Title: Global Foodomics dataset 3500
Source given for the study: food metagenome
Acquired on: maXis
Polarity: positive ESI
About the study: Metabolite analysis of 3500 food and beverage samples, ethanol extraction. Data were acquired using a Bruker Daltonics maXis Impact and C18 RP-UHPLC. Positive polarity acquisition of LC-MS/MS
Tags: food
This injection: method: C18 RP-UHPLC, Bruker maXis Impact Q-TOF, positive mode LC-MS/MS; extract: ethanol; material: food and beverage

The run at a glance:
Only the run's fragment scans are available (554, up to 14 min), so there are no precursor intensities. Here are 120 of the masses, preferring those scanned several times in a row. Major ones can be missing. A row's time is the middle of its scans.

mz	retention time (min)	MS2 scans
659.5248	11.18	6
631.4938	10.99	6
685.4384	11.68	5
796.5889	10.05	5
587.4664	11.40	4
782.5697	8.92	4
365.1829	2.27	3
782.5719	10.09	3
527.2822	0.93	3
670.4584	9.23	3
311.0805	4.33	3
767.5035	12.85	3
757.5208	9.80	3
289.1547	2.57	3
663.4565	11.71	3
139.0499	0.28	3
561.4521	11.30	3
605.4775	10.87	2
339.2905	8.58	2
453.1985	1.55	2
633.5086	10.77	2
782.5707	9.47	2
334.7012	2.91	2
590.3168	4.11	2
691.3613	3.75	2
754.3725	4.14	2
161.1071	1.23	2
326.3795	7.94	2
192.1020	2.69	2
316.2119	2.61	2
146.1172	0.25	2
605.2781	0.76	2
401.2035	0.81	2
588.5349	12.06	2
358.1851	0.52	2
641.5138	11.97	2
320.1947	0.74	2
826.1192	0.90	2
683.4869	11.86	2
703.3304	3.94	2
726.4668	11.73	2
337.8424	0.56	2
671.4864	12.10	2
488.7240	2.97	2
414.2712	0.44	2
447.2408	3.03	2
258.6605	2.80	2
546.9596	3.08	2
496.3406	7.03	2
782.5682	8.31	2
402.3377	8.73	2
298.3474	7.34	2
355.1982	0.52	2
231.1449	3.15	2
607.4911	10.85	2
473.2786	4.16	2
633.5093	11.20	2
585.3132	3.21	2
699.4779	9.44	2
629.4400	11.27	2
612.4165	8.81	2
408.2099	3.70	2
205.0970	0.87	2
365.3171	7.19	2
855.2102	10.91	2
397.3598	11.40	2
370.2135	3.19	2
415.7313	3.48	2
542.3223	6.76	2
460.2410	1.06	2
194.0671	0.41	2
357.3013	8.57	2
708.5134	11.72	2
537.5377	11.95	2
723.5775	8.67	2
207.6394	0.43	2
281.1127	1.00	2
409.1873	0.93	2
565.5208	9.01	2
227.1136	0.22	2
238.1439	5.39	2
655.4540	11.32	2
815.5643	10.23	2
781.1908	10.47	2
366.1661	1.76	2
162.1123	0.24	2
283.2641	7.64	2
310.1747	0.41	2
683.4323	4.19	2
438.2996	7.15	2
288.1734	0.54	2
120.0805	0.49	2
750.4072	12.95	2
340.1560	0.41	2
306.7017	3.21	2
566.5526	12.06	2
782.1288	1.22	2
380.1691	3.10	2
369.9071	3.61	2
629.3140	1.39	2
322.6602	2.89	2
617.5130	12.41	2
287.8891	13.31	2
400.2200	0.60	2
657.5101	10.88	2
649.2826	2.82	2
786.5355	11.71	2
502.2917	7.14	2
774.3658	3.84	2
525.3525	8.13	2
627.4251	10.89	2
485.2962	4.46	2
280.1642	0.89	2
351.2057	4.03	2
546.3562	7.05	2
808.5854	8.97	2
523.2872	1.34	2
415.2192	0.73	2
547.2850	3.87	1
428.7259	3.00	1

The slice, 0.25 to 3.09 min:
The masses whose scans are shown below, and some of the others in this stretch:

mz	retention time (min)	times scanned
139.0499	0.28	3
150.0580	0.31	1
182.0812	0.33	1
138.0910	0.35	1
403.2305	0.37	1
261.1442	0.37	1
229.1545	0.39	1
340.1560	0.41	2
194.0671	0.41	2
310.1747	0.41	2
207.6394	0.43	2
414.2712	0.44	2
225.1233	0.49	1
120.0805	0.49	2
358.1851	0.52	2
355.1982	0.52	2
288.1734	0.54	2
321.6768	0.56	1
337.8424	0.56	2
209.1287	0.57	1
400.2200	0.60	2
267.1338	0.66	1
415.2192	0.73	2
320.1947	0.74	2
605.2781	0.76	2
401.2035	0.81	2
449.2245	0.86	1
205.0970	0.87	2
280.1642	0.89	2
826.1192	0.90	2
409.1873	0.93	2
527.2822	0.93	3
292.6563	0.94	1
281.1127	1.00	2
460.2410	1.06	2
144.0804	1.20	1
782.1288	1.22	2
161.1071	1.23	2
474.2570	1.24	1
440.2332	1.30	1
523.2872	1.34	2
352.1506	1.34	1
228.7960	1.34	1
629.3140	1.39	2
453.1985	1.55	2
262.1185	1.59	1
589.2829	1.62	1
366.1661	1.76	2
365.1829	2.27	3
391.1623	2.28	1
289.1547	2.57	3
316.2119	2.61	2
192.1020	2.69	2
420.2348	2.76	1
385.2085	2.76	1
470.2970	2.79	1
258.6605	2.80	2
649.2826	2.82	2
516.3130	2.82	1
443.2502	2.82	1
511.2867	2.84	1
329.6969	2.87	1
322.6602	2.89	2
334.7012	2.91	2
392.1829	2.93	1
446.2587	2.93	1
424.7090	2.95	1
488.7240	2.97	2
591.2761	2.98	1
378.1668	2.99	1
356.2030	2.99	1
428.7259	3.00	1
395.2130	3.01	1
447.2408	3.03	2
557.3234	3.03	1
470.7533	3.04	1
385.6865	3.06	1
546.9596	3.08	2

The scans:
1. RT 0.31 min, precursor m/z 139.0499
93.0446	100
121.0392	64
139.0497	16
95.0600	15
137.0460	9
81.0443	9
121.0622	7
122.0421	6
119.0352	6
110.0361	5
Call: Neutral formula C6H6N2O2 ([M+H]+); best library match Urocanic acid, SMILES O=C(O)C=Cc1c[nH]cn1. (Azoles).
Peaks: 93.0446 C5H5N2+ (loss of CH2O2) | 95.0600 C5H7N2+ (loss of CO2) | 121.0392 C6H5N2O+ (loss of H2O)

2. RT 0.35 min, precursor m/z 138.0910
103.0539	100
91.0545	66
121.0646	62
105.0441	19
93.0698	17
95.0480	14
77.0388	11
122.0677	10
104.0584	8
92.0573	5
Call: C8H11NO, seen as [M+H]+. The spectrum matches Tyramine, NCCc1ccc(O)cc1 (MSI level 2). Stereochemistry is not determined.
Peaks: 77.0388 C6H5+ phenyl | 91.0545 C7H7+ benzyl/tropylium | 93.0698 C7H9+ (loss of CH3NO) | 95.0480 C6H7O+ (loss of C2H5N) | 103.0539 C8H7+ (loss of H2O + NH3) | 121.0646 C8H9O+ (loss of NH3)

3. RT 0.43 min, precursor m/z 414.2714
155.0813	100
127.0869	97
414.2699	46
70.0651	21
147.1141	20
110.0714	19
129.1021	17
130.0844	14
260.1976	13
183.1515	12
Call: Ion C19H36N5O5+, likely [M+H]+ of C19H35N5O5; structure open. Likely class: Polypeptides.
Structure candidates for C19H35N5O5 [M+H]+, most likely first: 17% CC(C)CC(NC(=O)C1CCCN1C(=O)CN)C(=O)NC(CCCCN)C(=O)O (in silico) | 6% CCC(C)C(NC(=O)C1CCCN1C(=O)CN)C(=O)NC(CCCCN)C(=O)O (in silico) | 77% something else
Peaks: 70.0651 C4H8N+ | 110.0714 C5H8N3+ | 127.0869 C6H11N2O+ | 129.1021 C6H13N2O+ | 155.0813 C7H11N2O2+ | 260.1976 C12H26N3O3+ (loss of C7H10N2O2) | 414.2699 C19H36N5O5+ (precursor)

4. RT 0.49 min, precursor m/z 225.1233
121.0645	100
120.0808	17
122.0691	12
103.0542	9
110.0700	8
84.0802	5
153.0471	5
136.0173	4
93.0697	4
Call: The ion is C11H17N2O3+.
Peaks: 84.0802 C5H10N+ (loss of C6H7NO3) | 103.0542 C8H7+ (loss of C3H10N2O3) | 120.0808 C8H10N+ (loss of C3H7NO3) | 121.0645 C8H9O+ (loss of C3H8N2O2)

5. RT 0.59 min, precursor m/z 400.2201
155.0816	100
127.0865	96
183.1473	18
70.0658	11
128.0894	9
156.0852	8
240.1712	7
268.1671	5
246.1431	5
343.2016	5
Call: Ion C17H30N5O6+, likely [M+H]+ of C17H29N5O6; structure open.
Structure candidates for C17H29N5O6 [M+H]+, most likely first: 7% CC(C)CC(NC(=O)C1CCCN1C(=O)CN)C(=O)NC(CC(N)=O)C(=O)O (in silico) | 3% CCC(C)C(NC(=O)C1CCCN1C(=O)CN)C(=O)NC(CC(N)=O)C(=O)O (in silico) | 90% something else
Peaks: 70.0658 C4H8N+ | 127.0865 C6H11N2O+ | 155.0816 C7H11N2O2+ | 240.1712 C12H22N3O2+ (loss of C5H8N2O4) | 246.1431 C10H20N3O4+ (loss of C7H10N2O2)

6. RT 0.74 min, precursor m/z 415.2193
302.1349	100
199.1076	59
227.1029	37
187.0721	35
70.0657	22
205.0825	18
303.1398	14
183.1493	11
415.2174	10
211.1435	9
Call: Ion C18H31N4O7+, likely [M+H]+ of C18H30N4O7; structure open. Likely class: Polypeptides.
Structure candidates for C18H30N4O7 [M+H]+, most likely first: 9% CCC(C)C(N)C(=O)N1CCCC1C(=O)NC(CCC(=O)O)C(=O)NCC(=O)O (in silico) | 7% CC(C)CC(N)C(=O)N1CCCC1C(=O)NC(CCC(=O)O)C(=O)NCC(=O)O (in silico) | 84% something else
Peaks: 70.0657 C4H8N+ | 183.1493 C10H19N2O+ | 187.0721 C7H11N2O4+ | 199.1076 C9H15N2O3+ | 205.0825 C7H13N2O5+ | 211.1435 C11H19N2O2+ | 227.1029 C10H15N2O4+ (loss of C8H16N2O3) | 302.1349 C12H20N3O6+ (loss of C6H11NO) | 415.2174 C18H31N4O7+ (precursor)

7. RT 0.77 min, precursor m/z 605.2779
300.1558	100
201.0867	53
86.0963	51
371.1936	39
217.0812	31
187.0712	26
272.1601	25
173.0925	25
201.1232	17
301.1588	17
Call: Ion C24H41N6O12+, likely [M+H]+ of C24H40N6O12; structure open. Likely class: Polypeptides.
Peaks: 86.0963 C5H12N+ | 173.0925 C7H13N2O3+ | 201.1232 C9H17N2O3+ | 272.1601 C12H22N3O4+ | 300.1558 C13H22N3O5+

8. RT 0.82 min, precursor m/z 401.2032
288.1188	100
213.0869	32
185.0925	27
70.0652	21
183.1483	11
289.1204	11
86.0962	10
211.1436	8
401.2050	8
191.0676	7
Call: Ion C17H29N4O7+, likely [M+H]+ of C17H28N4O7; structure open.
Peaks: 70.0652 C4H8N+ | 86.0962 C5H12N+ | 183.1483 C10H19N2O+ | 185.0925 C8H13N2O3+ | 191.0676 C6H11N2O5+ | 211.1436 C11H19N2O2+ (loss of C6H10N2O5) | 213.0869 C9H13N2O4+ (loss of C8H16N2O3) | 288.1188 C11H18N3O6+ (loss of C6H11NO) | 401.2050 C17H29N4O7+ (precursor)

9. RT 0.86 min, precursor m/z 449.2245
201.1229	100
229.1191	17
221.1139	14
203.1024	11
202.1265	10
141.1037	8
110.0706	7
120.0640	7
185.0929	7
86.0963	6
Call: Ion C18H33N4O9+, likely [M+H]+ of C18H32N4O9; structure open.
Structure candidates for C18H32N4O9 [M+H]+, most likely first: 8% CC(C)CC(NC(=O)C(N)CC(=O)O)C(=O)NC(C(=O)NC(C(=O)O)C(C)O)C(C)O (in silico) | 5% CCC(C)C(NC(=O)C(N)CC(=O)O)C(=O)NC(C(=O)NC(C(=O)O)C(C)O)C(C)O (in silico) | 87% something else
Peaks: 86.0963 C5H12N+ | 110.0706 C5H8N3+ | 185.0929 C8H13N2O3+ | 201.1229 C9H17N2O3+ | 203.1024 C8H15N2O4+ | 221.1139 C8H17N2O5+ | 229.1191 C10H17N2O4+

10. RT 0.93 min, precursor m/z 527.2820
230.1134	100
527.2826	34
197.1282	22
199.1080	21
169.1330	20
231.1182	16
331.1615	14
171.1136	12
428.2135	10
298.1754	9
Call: Ion C23H39N6O8+, likely [M+H]+ of C23H38N6O8; structure open. Likely class: Peptidomimetics.
Structure candidates for C23H38N6O8 [M+H]+, most likely first: 20% CC(C)C(N)C(=O)N1CCCC1C(=O)NC(C(=O)N1CCCC1C(=O)NC(CC(N)=O)C(=O)O)C(C)O (in silico) | 80% something else
Peaks: 169.1330 C9H17N2O+ | 171.1136 C8H15N2O2+ | 197.1282 C10H17N2O2+ | 199.1080 C9H15N2O3+ | 230.1134 C9H16N3O4+ | 298.1754 C14H24N3O4+ | 428.2135 C18H30N5O7+ (loss of C5H9NO) | 527.2826 C23H39N6O8+ (precursor)

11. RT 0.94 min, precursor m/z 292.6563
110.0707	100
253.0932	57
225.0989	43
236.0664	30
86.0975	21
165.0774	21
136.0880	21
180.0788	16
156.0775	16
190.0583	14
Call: Fragments with one fitting formula: 86.0975 C5H12N+.

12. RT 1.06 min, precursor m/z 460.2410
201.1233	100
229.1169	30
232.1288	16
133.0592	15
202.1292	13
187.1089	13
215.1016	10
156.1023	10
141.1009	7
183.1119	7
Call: Ion C19H34N5O8+, likely [M+H]+ of C19H33N5O8; structure open.
Peaks: 156.1023 C8H14NO2+ | 183.1119 C9H15N2O2+ | 187.1089 C8H15N2O3+ | 201.1233 C9H17N2O3+ | 215.1016 C9H15N2O4+ | 229.1169 C10H17N2O4+ | 232.1288 C9H18N3O4+

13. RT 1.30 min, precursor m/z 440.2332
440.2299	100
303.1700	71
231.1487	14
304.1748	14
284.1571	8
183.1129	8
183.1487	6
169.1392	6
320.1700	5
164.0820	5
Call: Not annotated.

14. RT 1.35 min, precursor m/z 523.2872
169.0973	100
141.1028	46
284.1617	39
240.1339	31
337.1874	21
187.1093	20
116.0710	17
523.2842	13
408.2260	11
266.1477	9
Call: [M+H]+ of C24H38N6O7; probably CC(N)C(=O)N1CCCC1C(=O)NC(C)C(=O)N1CCCC1C(=O)NC(C)C(=O)N1CCCC1C(=O)O or a near isomer. Likely class: Polypeptides.
Peaks: 116.0710 C5H10NO2+ | 141.1028 C7H13N2O+ | 169.0973 C8H13N2O2+ | 240.1339 C11H18N3O3+ | 523.2842 C24H39N6O7+ (precursor)

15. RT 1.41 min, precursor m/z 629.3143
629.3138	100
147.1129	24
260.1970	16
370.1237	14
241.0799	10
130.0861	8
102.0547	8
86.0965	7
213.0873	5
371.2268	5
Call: Ion C27H45N6O11+, likely [M+H]+ of C27H44N6O11; structure open. Likely class: Polypeptides.
Structure candidates, most likely first: 8% CCC(C)C(NC(=O)C(CCC(=O)O)NC(=O)C(CCC(=O)O)NC(=O)C1CCC(=O)N1)C(=O)NC(CCCCN)C(=O)O as [M+H]+ (in silico) | 7% CC(C)CC(NC(=O)C(CCC(=O)O)NC(=O)C(CCC(=O)O)NC(=O)C1CCC(=O)N1)C(=O)NC(CCCCN)C(=O)O as [M+H]+ (in silico) | 3% CC(C)CC(NC(=O)C(CCC(=O)O)NC(=O)C(CCC(=O)O)NC(=O)C(N)CCC(=O)O)C(=O)NC(CCCCN)C(=O)O as [M+H-H2O]+ | 82% something else
Peaks: 86.0965 C5H12N+ | 102.0547 C4H8NO2+ | 130.0861 C6H12NO2+ | 147.1129 C6H15N2O2+ | 260.1970 C12H26N3O3+ | 370.1237 C15H20N3O8+ | 629.3138 C27H45N6O11+ (precursor)

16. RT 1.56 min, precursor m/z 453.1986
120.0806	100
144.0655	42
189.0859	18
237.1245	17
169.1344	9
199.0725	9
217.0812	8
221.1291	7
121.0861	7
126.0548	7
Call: Ion C20H29N4O8+, likely [M+H]+ of C20H28N4O8; structure open.
Peaks: 120.0806 C8H10N+ | 126.0548 C6H8NO2+ | 144.0655 C6H10NO3+ | 169.1344 C9H17N2O+ | 189.0859 C7H13N2O4+ | 199.0725 C8H11N2O4+ | 217.0812 C8H13N2O5+ | 221.1291 C12H17N2O2+ | 237.1245 C12H17N2O3+

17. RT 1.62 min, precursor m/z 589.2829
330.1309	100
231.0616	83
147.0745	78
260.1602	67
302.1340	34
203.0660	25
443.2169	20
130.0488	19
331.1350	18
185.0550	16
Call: Ion C24H41N6O11+, likely [M+H]+ of C24H40N6O11; structure open. Likely class: Carboxylic acids and derivatives.
Peaks: 130.0488 C5H8NO3+ | 260.1602 C11H22N3O4+ | 302.1340 C12H20N3O6+ | 330.1309 C13H20N3O7+

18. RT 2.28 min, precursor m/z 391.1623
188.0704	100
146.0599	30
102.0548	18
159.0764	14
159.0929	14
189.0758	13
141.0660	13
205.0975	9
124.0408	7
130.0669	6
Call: Ion C18H23N4O6+, likely [M+H]+ of C18H22N4O6; structure open. Likely class: Carboxylic acids and derivatives.
Peaks: 102.0548 C4H8NO2+ | 141.0660 C6H9N2O2+ | 146.0599 C9H8NO+ | 159.0764 C6H11N2O3+ | 188.0704 C11H10NO2+ | 205.0975 C11H13N2O2+ (loss of C7H10N2O4)

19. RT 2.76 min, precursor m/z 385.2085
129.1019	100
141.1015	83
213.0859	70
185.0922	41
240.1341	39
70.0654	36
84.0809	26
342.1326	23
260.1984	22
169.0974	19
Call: Ion formula probably C17H29N4O6+. Another ion of the same compound would help confirm this.
Peaks: 70.0654 C4H8N+ | 84.0809 C5H10N+ | 129.1019 C6H13N2O+ | 141.1015 C7H13N2O+ | 169.0974 C8H13N2O2+ | 185.0922 C8H13N2O3+ | 213.0859 C9H13N2O4+ (loss of C8H16N2O2) | 240.1341 C11H18N3O3+ (loss of C6H11NO3)

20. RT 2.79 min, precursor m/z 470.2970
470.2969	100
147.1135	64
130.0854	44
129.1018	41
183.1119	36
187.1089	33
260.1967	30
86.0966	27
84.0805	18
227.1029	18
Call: Ion formula probably C22H40N5O6+.
Peaks: 84.0805 C5H10N+ | 86.0966 C5H12N+ | 129.1018 C6H13N2O+ | 130.0854 C6H12NO2+ | 147.1135 C6H15N2O2+ | 183.1119 C9H15N2O2+ | 187.1089 C8H15N2O3+ | 227.1029 C10H15N2O4+ | 260.1967 C12H26N3O3+ | 470.2969 C22H40N5O6+ (precursor)

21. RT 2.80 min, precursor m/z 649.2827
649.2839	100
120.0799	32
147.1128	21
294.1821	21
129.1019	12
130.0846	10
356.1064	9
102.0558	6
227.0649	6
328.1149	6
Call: Ion C29H41N6O11+, likely [M+H]+ of C29H40N6O11; structure open.
Structure candidates for C29H40N6O11 [M+H]+, most likely first: 22% NCCCCC(NC(=O)C(Cc1ccccc1)NC(=O)C(CCC(=O)O)NC(=O)C(CC(=O)O)NC(=O)C1CCC(=O)N1)C(=O)O (in silico) | 78% something else
Peaks: 102.0558 C4H8NO2+ | 120.0799 C8H10N+ | 129.1019 C6H13N2O+ | 147.1128 C6H15N2O2+ | 227.0649 C9H11N2O5+ | 649.2839 C29H41N6O11+ (precursor)

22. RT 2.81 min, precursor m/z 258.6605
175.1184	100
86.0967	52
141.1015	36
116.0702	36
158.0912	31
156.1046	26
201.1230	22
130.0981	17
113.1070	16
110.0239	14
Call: No confident match or formula.

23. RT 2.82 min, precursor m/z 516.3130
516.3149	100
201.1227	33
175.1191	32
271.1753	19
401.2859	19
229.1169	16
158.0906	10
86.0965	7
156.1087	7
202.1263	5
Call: Ion C22H42N7O7+, likely [M+H]+ of C22H41N7O7; structure open.
Peaks: 86.0965 C5H12N+ | 175.1191 C6H15N4O2+ | 201.1227 C9H17N2O3+ | 271.1753 C12H23N4O3+ | 401.2859 C18H37N6O4+ (loss of C4H5NO3) | 516.3149 C22H42N7O7+ (precursor)

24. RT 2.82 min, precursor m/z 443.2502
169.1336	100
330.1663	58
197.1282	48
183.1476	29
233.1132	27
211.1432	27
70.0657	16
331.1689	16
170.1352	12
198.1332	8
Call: Ion C20H35N4O7+, likely [M+H]+ of C20H34N4O7; structure open.
Structure candidates for C20H34N4O7 [M+H]+, most likely first: 8% CCC(C)C(N)C(=O)N1CCCC1C(=O)NC(C(=O)NC(CC(=O)O)C(=O)O)C(C)C (in silico) | 5% CC(C)CC(N)C(=O)N1CCCC1C(=O)NC(C(=O)NC(CC(=O)O)C(=O)O)C(C)C (in silico) | 87% something else
Peaks: 70.0657 C4H8N+ | 169.1336 C9H17N2O+ | 183.1476 C10H19N2O+ | 197.1282 C10H17N2O2+ | 211.1432 C11H19N2O2+ | 233.1132 C9H17N2O5+

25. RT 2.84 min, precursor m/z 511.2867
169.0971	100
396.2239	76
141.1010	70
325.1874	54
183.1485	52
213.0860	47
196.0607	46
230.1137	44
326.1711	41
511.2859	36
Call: Ion C23H39N6O7+, likely [M+H]+ of C23H38N6O7; structure open.
Structure candidates for C23H38N6O7 [M+H]+, most likely first: 17% CC(C)CC(NC(=O)C1CCCN1C(=O)C(C)N)C(=O)NC(CC(N)=O)C(=O)N1CCCC1C(=O)O (in silico) | 83% something else
Peaks: 141.1010 C7H13N2O+ | 169.0971 C8H13N2O2+ | 183.1485 C10H19N2O+ | 230.1137 C9H16N3O4+ | 326.1711 C15H24N3O5+ (loss of C8H15N3O2) | 396.2239 C18H30N5O5+ (loss of C5H9NO2) | 511.2859 C23H39N6O7+ (precursor)

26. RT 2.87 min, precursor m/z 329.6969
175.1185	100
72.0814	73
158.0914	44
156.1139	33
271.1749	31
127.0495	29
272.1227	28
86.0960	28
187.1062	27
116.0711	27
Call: Fragments with one fitting formula: 116.0711 C5H10NO2+, 86.0960 C5H12N+, 72.0814 C4H10N+.

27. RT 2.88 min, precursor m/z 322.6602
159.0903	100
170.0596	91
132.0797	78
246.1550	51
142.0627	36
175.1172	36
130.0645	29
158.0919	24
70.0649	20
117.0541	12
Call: Fragments with one fitting formula: 117.0541 C5H9O3+, 70.0649 C4H8N+.

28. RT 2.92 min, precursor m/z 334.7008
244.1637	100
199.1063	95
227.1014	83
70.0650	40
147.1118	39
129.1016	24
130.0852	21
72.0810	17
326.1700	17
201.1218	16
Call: Fragments with one fitting formula: 72.0810 C4H10N+, 70.0650 C4H8N+.

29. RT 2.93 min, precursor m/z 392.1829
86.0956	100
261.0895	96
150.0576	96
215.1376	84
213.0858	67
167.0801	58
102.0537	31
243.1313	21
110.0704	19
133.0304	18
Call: [M+H]+ of C16H29N3O6S; a weak lead is Ile-Met-Glu, CCC(C)C(N)C(=O)NC(CCSC)C(=O)NC(CCC(=O)O)C(=O)O or something close to it. Likely class: Polypeptides.
Peaks: 86.0956 C5H12N+ | 102.0537 C4H8NO2+ | 110.0704 C5H8N3+ | 150.0576 C5H12NO2S+ | 167.0801 C8H11N2O2+ | 213.0858 C9H13N2O4+ (loss of C7H17NO2S) | 215.1376 C10H19N2O3+ (loss of C6H11NO3S) | 243.1313 C11H19N2O4+ (loss of C5H11NO2S) | 261.0895 C10H17N2O4S+ (loss of C6H13NO2)

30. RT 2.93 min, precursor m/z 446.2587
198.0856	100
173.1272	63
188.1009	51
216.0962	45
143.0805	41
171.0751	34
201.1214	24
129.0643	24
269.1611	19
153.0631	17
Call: Ion C19H36N5O7+, likely [M+H]+ of C19H35N5O7; structure open.
Structure candidates for C19H35N5O7 [M+H]+, most likely first: 9% CC(C)CC(NC(=O)C(NC(=O)C(NC(=O)C(N)CC(N)=O)C(C)O)C(C)C)C(=O)O (in silico) | 5% CCC(C)C(NC(=O)C(NC(=O)C(NC(=O)C(N)CC(N)=O)C(C)O)C(C)C)C(=O)O (in silico) | 86% something else
Peaks: 143.0805 C6H11N2O2+ | 171.0751 C7H11N2O3+ | 173.1272 C8H17N2O2+ | 188.1009 C7H14N3O3+ | 198.0856 C8H12N3O3+ | 216.0962 C8H14N3O4+

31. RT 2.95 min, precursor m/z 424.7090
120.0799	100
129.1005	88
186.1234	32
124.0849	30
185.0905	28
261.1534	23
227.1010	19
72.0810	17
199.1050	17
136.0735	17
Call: Fragments with one fitting formula: 72.0810 C4H10N+.

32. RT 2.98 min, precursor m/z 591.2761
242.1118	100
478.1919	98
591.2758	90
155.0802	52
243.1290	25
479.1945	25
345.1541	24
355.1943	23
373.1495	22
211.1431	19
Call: No confident match or formula.

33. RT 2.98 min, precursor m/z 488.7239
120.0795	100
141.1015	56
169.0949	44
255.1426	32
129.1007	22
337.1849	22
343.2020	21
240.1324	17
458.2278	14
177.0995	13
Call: No confident match or formula.

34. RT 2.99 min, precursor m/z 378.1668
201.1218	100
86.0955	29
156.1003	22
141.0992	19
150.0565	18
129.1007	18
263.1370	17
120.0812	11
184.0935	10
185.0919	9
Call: Ion C15H28N3O6S+, likely [M+H]+ of C15H27N3O6S; structure open. Likely class: Polypeptides.
Structure candidates for C15H27N3O6S [M+H]+, most likely first: 6% Asp-Leu-Met, CSCCC(NC(=O)C(CC(C)C)NC(=O)C(N)CC(=O)O)C(=O)O | 6% Asp-Ile-Met, CCC(C)C(NC(=O)C(N)CC(=O)O)C(=O)NC(CCSC)C(=O)O | 88% something else
Peaks: 86.0955 C5H12N+ | 120.0812 C8H10N+ | 129.1007 C6H13N2O+ | 150.0565 C5H12NO2S+ | 156.1003 C8H14NO2+ | 184.0935 C4H14N3O5+ (loss of C11H14OS) | 185.0919 C8H13N2O3+ (loss of C7H15NO3S) | 201.1218 C9H17N2O3+ (loss of C6H11NO3S) | 263.1370 C14H19N2O3+

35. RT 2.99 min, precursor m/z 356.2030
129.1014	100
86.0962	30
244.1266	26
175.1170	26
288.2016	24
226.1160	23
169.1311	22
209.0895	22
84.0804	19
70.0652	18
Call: Fragments with one fitting formula: 86.0962 C5H12N+, 84.0804 C5H10N+, 70.0652 C4H8N+.

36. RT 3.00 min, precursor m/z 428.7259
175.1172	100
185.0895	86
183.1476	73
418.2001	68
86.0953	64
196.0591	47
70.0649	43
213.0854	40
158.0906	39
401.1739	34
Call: Fragments with one fitting formula: 86.0953 C5H12N+, 70.0649 C4H8N+.

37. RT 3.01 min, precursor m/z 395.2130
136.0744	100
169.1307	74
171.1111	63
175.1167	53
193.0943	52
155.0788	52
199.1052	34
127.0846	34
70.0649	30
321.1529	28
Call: Fragments with one fitting formula: 70.0649 C4H8N+.

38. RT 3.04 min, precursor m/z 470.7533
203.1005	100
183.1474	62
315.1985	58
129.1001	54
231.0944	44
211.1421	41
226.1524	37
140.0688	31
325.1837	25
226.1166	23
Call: No confident match or formula.

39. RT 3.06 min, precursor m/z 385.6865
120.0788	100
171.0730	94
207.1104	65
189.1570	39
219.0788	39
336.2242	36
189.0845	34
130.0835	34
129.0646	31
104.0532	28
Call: No confident match or formula.

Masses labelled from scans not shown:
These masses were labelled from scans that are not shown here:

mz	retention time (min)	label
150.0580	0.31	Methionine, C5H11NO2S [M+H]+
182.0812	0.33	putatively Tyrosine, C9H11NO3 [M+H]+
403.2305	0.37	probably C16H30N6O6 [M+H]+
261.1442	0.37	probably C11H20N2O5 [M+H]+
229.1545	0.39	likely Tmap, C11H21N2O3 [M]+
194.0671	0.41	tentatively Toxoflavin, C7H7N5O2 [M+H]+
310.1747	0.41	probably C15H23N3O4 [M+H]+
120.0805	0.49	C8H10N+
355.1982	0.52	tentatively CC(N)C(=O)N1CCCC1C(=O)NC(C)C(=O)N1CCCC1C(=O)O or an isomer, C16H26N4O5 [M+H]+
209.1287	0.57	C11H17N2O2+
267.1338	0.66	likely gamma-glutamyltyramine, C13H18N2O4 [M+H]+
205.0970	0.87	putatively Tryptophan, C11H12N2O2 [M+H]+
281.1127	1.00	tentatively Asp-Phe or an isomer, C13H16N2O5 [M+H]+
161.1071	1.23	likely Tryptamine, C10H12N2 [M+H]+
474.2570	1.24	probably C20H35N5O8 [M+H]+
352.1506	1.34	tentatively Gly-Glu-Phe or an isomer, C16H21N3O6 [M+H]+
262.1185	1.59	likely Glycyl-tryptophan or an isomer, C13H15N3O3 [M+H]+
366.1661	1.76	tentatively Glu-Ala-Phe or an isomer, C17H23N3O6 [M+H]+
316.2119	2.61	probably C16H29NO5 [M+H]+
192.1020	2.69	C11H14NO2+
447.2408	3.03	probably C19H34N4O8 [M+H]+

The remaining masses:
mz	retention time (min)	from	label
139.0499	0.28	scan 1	putatively Urocanic acid, C6H6N2O2 [M+H]+
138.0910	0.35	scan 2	putatively Tyramine, C8H11NO [M+H]+
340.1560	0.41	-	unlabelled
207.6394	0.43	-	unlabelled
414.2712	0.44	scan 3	probably C19H35N5O5 [M+H]+
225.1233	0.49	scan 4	C11H17N2O3+
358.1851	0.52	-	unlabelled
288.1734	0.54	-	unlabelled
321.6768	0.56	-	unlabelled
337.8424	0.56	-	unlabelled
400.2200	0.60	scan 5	probably C17H29N5O6 [M+H]+
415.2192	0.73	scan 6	probably C18H30N4O7 [M+H]+
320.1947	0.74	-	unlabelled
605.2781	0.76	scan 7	probably C24H40N6O12 [M+H]+
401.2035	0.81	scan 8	probably C17H28N4O7 [M+H]+
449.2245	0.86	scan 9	probably C18H32N4O9 [M+H]+
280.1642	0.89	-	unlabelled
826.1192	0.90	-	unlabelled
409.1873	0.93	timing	probably [2M+H]+ of the molecule that gives 205.0970 (putatively Tryptophan)
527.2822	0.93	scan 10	probably C23H38N6O8 [M+H]+
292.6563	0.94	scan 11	unlabelled
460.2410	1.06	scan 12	probably C19H33N5O8 [M+H]+
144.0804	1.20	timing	probably [M+H-NH3]+ of the molecule that gives 161.1071 (likely Tryptamine)
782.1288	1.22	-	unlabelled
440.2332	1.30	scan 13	unlabelled
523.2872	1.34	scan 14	likely CC(N)C(=O)N1CCCC1C(=O)NC(C)C(=O)N1CCCC1C(=O)NC(C)C(=O)N1CCCC1C(=O)O or an isomer, C24H38N6O7 [M+H]+
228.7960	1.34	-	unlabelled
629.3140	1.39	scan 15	probably C27H44N6O11 [M+H]+
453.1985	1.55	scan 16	probably C20H28N4O8 [M+H]+
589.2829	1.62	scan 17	probably C24H40N6O11 [M+H]+
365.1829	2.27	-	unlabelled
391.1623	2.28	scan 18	probably C18H22N4O6 [M+H]+
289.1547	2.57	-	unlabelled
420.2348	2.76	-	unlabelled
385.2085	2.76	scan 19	tentatively C17H29N4O6+
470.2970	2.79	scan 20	tentatively C22H40N5O6+
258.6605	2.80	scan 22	unlabelled
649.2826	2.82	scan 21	probably C29H40N6O11 [M+H]+
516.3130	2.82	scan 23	probably C22H41N7O7 [M+H]+
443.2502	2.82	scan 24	probably C20H34N4O7 [M+H]+
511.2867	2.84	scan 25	probably C23H38N6O7 [M+H]+
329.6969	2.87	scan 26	unlabelled
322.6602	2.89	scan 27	unlabelled
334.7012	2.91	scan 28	unlabelled
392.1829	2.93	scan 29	tentatively Ile-Met-Glu or an isomer, C16H29N3O6S [M+H]+
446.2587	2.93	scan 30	probably C19H35N5O7 [M+H]+
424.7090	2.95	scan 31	unlabelled
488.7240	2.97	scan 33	unlabelled
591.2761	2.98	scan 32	unlabelled
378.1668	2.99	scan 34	probably C15H27N3O6S [M+H]+
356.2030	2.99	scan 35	unlabelled
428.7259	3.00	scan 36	unlabelled
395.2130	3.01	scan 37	unlabelled
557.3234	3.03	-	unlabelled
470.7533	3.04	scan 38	unlabelled
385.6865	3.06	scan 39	unlabelled
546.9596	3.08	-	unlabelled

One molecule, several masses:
- At 0.87 min, 2 masses probably come from one molecule, putatively Tryptophan (C11H12N2O2): 205.0970 [M+H]+ and 409.1873 [2M+H]+.
- At 1.23 min, 2 masses probably come from one molecule, likely Tryptamine (C10H12N2): 161.1071 [M+H]+ and 144.0804 [M+H-NH3]+.